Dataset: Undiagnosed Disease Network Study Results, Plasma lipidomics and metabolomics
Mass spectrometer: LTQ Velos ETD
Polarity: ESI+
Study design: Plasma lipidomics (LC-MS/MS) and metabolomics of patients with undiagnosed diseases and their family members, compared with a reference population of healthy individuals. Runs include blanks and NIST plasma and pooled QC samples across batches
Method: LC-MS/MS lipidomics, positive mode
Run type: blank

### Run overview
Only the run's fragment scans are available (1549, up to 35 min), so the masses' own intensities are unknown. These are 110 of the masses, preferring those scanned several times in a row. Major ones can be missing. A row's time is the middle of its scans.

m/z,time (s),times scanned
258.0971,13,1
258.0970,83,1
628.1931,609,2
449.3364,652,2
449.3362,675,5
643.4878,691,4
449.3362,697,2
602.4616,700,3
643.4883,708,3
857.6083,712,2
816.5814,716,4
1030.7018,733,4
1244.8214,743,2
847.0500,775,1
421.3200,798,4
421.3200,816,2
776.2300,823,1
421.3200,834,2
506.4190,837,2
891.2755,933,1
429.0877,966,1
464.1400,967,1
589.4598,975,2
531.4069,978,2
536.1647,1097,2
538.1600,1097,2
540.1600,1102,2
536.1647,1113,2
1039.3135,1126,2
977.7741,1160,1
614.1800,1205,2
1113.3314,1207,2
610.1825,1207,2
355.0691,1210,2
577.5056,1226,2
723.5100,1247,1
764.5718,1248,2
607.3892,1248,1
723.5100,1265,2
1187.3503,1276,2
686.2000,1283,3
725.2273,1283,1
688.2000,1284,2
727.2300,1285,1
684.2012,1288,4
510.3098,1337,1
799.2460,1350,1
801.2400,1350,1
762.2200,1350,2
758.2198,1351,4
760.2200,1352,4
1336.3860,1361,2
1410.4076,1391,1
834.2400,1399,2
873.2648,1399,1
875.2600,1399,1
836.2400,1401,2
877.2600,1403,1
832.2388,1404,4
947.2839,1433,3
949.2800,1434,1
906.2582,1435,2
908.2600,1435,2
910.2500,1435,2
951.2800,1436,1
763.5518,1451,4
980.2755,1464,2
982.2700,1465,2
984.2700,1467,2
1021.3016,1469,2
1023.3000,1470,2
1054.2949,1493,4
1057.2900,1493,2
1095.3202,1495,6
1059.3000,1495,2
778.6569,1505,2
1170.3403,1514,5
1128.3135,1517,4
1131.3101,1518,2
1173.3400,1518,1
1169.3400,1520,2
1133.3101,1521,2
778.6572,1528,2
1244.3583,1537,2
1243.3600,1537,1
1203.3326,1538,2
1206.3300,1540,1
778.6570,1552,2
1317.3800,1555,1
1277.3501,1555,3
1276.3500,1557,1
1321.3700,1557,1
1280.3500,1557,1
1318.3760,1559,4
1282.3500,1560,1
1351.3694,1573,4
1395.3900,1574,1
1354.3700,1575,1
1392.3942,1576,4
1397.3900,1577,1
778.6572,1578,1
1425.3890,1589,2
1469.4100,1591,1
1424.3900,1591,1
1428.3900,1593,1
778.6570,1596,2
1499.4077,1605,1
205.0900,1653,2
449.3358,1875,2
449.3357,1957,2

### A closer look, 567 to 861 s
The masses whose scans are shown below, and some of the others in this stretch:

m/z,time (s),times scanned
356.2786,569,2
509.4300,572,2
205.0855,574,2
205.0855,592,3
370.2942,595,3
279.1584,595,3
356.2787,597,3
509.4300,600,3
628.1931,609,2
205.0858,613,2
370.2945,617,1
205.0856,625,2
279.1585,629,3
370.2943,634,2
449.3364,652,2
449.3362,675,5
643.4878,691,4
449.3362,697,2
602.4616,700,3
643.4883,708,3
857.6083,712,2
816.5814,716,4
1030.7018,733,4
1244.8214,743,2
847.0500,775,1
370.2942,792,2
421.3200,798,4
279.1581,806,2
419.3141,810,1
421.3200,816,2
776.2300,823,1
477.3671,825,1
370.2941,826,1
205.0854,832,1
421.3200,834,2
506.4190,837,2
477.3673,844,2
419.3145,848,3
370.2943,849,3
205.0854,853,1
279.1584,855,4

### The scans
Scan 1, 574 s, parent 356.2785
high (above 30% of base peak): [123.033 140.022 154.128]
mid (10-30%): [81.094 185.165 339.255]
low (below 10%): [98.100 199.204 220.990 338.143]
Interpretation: Ion formula probably C20H38NO4+. Much of the strong signal is not assigned to this ion.

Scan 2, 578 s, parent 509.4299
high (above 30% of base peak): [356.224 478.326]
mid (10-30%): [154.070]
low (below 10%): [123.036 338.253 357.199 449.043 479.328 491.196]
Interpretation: Ion formula probably C30H57N2O4+. A better scan would help confirm this. Much of the strong signal is not assigned to this ion.

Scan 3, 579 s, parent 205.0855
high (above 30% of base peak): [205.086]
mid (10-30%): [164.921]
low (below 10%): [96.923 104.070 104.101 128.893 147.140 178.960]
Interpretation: Ion formula probably C12H13O3+. A better scan would help confirm this.

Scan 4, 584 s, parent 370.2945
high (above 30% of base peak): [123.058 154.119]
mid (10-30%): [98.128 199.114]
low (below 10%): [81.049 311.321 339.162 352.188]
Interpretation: Ion formula probably C21H40NO4+. A better scan would help confirm this. Much of the strong signal is not assigned to this ion.

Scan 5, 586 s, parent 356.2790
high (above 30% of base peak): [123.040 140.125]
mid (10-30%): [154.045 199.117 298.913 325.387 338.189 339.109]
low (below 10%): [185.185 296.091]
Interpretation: Ion formula probably C20H38NO4+. Much of the strong signal is not assigned to this ion.

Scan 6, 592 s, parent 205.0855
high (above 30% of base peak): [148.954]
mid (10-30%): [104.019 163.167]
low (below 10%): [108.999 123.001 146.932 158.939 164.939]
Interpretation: Ion formula probably C12H13O3+. A better scan would help confirm this. Much of the strong signal is not assigned to this ion.

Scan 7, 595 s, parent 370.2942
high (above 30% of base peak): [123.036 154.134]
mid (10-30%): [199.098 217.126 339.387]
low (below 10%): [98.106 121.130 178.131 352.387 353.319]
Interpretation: Ion formula probably C21H40NO4+. A better scan would help confirm this.

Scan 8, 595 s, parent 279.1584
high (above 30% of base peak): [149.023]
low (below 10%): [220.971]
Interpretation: C16H23O4+; most likely C16H22O4 as [M+H]+. No structure assigned. Estimated probability 0.81. Class: Benzene and substituted derivatives.
Chance of each structure for C16H22O4 [M+H]+: Diisobutyl phthalate, CC(C)COC(=O)c1ccccc1C(=O)OCC(C)C, p=0.26; Octyl hydrogen phthalate, CCCCCCCCOC(=O)c1ccccc1C(=O)O, p=0.07; Dibutyl phthalate, CCCCOC(=O)c1ccccc1C(=O)OCCCC, p=0.06; other, p=0.61
Annotated peaks: 149.023: C8H5O3+

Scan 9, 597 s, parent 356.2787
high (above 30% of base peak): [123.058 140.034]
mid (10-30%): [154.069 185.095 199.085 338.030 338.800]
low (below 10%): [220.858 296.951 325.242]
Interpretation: Ion formula probably C20H38NO4+. A better scan would help confirm this. Much of the strong signal is not assigned to this ion.

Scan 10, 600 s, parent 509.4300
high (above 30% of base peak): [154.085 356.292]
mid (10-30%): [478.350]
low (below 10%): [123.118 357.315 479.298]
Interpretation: Formula candidates: C30H57N2O4+ 0.34.

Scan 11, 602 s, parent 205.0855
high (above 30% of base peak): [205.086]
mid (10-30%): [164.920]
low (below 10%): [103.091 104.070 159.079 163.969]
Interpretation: Ion formula probably C12H13O3+. A better scan would help confirm this.

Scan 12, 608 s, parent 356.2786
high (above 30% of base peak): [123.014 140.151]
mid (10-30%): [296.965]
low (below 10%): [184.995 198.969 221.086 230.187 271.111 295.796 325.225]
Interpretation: Ion formula probably C20H38NO4+. A better scan would help confirm this. Much of the strong signal is not assigned to this ion.

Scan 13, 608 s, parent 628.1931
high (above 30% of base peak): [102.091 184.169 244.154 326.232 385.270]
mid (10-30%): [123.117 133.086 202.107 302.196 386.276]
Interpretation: Likely siloxane background ion. A better scan would help confirm this. Estimated probability 0.93.

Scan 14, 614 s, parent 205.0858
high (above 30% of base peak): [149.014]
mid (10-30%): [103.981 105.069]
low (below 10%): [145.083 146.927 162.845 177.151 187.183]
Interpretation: Ion formula probably C12H13O3+. A better scan would help confirm this. Much of the strong signal is not assigned to this ion.

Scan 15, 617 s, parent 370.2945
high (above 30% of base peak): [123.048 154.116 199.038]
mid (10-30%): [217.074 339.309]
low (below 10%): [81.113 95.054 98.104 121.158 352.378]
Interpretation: Ion formula C21H40NO4+; adduct and structure open. A better scan would help confirm this. Much of the strong signal is not assigned to this ion.

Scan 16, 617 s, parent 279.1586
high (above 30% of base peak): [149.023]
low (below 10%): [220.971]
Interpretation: C16H23O4+; most likely C16H22O4 as [M+H]+. No structure assigned. Estimated probability 0.81.
Chance of each structure for C16H22O4 [M+H]+: Dibutyl phthalate, CCCCOC(=O)c1ccccc1C(=O)OCCCC, p=0.26; Octyl hydrogen phthalate, CCCCCCCCOC(=O)c1ccccc1C(=O)O, p=0.07; Diisobutyl phthalate, CC(C)COC(=O)c1ccccc1C(=O)OCC(C)C, p=0.06; other, p=0.61
Annotated peaks: 149.023: C8H5O3+

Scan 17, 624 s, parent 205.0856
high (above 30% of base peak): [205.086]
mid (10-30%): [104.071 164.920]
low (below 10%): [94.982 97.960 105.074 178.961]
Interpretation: Ion formula probably C12H13O3+. A better scan would help confirm this.

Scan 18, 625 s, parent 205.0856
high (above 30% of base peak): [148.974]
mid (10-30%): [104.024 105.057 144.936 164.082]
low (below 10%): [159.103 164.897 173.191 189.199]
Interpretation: Ion formula probably C12H13O3+. A better scan would help confirm this. Much of the strong signal is not assigned to this ion.

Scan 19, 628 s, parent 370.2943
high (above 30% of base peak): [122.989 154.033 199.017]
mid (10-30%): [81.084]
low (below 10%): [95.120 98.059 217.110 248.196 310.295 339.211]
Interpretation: Ion formula probably C21H40NO4+. A better scan would help confirm this. Much of the strong signal is not assigned to this ion.

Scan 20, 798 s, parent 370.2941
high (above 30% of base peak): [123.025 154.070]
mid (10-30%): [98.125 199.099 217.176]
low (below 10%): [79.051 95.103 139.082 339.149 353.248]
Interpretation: Ion formula probably C21H40NO4+. A better scan would help confirm this. Much of the strong signal is not assigned to this ion.

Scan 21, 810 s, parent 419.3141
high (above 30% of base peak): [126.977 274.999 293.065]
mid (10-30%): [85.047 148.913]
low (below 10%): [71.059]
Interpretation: Ion formula probably C26H43O4+. A better scan would help confirm this. Much of the strong signal is not assigned to this ion.

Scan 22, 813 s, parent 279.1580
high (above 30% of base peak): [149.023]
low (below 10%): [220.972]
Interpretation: C16H23O4+; most likely C16H22O4 as [M+H]+. No structure assigned. Estimated probability 0.81. Class: Benzene and substituted derivatives.
Chance of each structure for C16H22O4 [M+H]+: Octyl hydrogen phthalate, CCCCCCCCOC(=O)c1ccccc1C(=O)O, p=0.25; Diisobutyl phthalate, CC(C)COC(=O)c1ccccc1C(=O)OCC(C)C, p=0.06; Dibutyl phthalate, CCCCOC(=O)c1ccccc1C(=O)OCCCC, p=0.06; other, p=0.63
Annotated peaks: 149.023: C8H5O3+

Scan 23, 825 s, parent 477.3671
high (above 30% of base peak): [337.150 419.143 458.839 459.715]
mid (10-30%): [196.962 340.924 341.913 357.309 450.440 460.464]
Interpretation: Ion formula probably C28H49N2O4+. A better scan would help confirm this. Much of the strong signal is not assigned to this ion.

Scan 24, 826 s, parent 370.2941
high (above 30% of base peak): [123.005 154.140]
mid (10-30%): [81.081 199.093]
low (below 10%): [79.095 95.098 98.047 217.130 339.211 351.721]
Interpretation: Ion formula probably C21H40NO4+. A better scan would help confirm this. Much of the strong signal is not assigned to this ion.

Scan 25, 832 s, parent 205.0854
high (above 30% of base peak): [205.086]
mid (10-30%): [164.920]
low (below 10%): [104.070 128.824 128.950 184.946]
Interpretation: Ion formula probably C12H13O3+. A better scan would help confirm this.

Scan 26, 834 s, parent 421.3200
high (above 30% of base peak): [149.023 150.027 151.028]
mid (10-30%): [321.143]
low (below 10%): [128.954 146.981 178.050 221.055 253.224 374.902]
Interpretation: Ion formula probably C26H43O4+. What was isolated is the M+2 isotope of that ion.

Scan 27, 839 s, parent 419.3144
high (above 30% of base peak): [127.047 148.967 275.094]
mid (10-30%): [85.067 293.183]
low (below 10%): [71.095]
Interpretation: Ion formula C26H43O4+; adduct and structure open. A better scan would help confirm this. Much of the strong signal is not assigned to this ion.

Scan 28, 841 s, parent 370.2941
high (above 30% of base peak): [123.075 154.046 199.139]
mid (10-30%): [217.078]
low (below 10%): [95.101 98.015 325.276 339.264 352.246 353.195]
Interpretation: Ion formula probably C21H40NO4+. A better scan would help confirm this. Much of the strong signal is not assigned to this ion.

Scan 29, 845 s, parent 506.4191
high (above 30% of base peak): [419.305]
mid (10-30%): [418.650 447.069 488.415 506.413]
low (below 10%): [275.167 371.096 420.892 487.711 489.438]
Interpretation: Ion formula probably C31H56NO4+.

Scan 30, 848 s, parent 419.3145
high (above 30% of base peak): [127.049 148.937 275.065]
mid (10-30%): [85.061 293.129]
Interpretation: Ion formula C26H43O4+; adduct and structure open. A better scan would help confirm this. Much of the strong signal is not assigned to this ion.

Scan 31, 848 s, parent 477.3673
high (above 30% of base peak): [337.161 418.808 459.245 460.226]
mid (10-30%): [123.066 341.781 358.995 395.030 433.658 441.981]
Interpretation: Ion formula probably C28H49N2O4+. A better scan would help confirm this. Much of the strong signal is not assigned to this ion.

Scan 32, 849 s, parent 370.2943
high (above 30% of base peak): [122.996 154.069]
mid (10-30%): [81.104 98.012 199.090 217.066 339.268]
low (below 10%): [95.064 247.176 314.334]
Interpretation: Ion formula probably C21H40NO4+.

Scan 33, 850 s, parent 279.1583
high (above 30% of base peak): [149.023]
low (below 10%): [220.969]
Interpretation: C16H23O4+; most likely C16H22O4 as [M+H]+. No structure assigned. Estimated probability 0.89. Class: Benzene and substituted derivatives.
Chance of each structure for C16H22O4 [M+H]+: Diisobutyl phthalate, CC(C)COC(=O)c1ccccc1C(=O)OCC(C)C, p=0.26; Dibutyl phthalate, CCCCOC(=O)c1ccccc1C(=O)OCCCC, p=0.06; Octyl hydrogen phthalate, CCCCCCCCOC(=O)c1ccccc1C(=O)O, p=0.06; other, p=0.62
Annotated peaks: 149.023: C8H5O3+

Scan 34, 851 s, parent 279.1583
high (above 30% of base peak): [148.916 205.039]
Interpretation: Ion formula C16H23O4+; adduct and structure open. A better scan would help confirm this. Much of the strong signal is not assigned to this ion.

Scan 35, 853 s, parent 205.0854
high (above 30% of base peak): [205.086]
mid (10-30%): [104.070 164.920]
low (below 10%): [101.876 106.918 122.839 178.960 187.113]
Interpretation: Ion formula probably C12H13O3+. A better scan would help confirm this.

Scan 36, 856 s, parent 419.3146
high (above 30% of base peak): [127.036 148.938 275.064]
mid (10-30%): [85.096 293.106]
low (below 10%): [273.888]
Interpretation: Ion formula probably C26H43O4+. A better scan would help confirm this. Much of the strong signal is not assigned to this ion.

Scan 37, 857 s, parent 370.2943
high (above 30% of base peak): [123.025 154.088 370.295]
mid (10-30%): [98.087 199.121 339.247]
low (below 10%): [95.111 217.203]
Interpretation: Ion formula probably C21H40NO4+. A better scan would help confirm this. Much of the strong signal is not assigned to this ion.

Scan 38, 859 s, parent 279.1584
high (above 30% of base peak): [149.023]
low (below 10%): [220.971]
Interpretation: C16H23O4+; most likely C16H22O4 as [M+H]+. No structure assigned. Estimated probability 0.81. Class: Benzene and substituted derivatives.
Chance of each structure for C16H22O4 [M+H]+: Octyl hydrogen phthalate, CCCCCCCCOC(=O)c1ccccc1C(=O)O, p=0.25; Dibutyl phthalate, CCCCOC(=O)c1ccccc1C(=O)OCCCC, p=0.07; Diisobutyl phthalate, CC(C)COC(=O)c1ccccc1C(=O)OCC(C)C, p=0.06; other, p=0.62
Annotated peaks: 149.023: C8H5O3+

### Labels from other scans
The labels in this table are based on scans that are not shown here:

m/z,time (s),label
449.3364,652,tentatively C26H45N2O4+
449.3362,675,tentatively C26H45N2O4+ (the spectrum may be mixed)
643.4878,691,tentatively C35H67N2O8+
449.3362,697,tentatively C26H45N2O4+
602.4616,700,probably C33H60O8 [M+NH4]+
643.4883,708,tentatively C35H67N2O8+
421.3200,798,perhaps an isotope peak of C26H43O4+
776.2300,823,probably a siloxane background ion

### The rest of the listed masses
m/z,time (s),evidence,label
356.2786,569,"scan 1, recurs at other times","tentatively C20H38NO4+ (the spectrum may be mixed) (perhaps background, or a peak's tail)"
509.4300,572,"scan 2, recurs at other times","tentatively C30H57N2O4+ (the spectrum may be mixed) (perhaps background, or a peak's tail)"
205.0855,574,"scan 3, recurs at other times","tentatively C12H13O3+ (perhaps background, or a peak's tail)"
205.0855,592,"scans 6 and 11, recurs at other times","tentatively C12H13O3+ (the spectrum may be mixed) (perhaps background, or a peak's tail)"
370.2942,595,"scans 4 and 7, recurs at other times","tentatively C21H40NO4+ (the spectrum may be mixed) (perhaps background, or a peak's tail)"
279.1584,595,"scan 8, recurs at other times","probably C16H22O4 [M+H]+ (perhaps background, or a peak's tail)"
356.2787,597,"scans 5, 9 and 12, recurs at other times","tentatively C20H38NO4+ (the spectrum may be mixed) (perhaps background, or a peak's tail)"
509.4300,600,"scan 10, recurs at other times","unlabelled (perhaps background, or a peak's tail)"
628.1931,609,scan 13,probably a siloxane background ion
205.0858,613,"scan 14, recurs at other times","tentatively C12H13O3+ (the spectrum may be mixed) (perhaps background, or a peak's tail)"
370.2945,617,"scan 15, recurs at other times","probably C21H40NO4+ (the spectrum may be mixed) (perhaps background, or a peak's tail)"
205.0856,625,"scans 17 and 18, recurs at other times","tentatively C12H13O3+ (perhaps background, or a peak's tail)"
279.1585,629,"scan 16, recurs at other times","probably C16H22O4 [M+H]+ (perhaps background, or a peak's tail)"
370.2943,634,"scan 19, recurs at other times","tentatively C21H40NO4+ (the spectrum may be mixed) (perhaps background, or a peak's tail)"
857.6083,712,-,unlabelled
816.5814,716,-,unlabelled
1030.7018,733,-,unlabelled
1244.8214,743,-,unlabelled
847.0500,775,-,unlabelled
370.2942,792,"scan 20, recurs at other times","tentatively C21H40NO4+ (the spectrum may be mixed) (perhaps background, or a peak's tail)"
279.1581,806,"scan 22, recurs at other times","probably C16H22O4 [M+H]+ (perhaps background, or a peak's tail)"
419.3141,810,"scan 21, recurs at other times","tentatively C26H43O4+ (the spectrum may be mixed) (perhaps background, or a peak's tail)"
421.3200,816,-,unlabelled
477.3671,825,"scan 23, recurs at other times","tentatively C28H49N2O4+ (the spectrum may be mixed) (perhaps background, or a peak's tail)"
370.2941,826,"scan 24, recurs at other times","tentatively C21H40NO4+ (the spectrum may be mixed) (perhaps background, or a peak's tail)"
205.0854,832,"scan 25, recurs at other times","tentatively C12H13O3+ (perhaps background, or a peak's tail)"
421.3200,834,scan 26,perhaps an isotope peak of C26H43O4+
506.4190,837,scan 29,tentatively C31H56NO4+
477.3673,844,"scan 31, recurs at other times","tentatively C28H49N2O4+ (the spectrum may be mixed) (perhaps background, or a peak's tail)"
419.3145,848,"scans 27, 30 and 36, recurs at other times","probably C26H43O4+ (the spectrum may be mixed) (perhaps background, or a peak's tail)"
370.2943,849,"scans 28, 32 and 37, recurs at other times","tentatively C21H40NO4+ (the spectrum may be mixed) (perhaps background, or a peak's tail)"
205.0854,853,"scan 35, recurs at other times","tentatively C12H13O3+ (perhaps background, or a peak's tail)"
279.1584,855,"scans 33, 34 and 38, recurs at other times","probably C16H22O4 [M+H]+ (perhaps background, or a peak's tail)"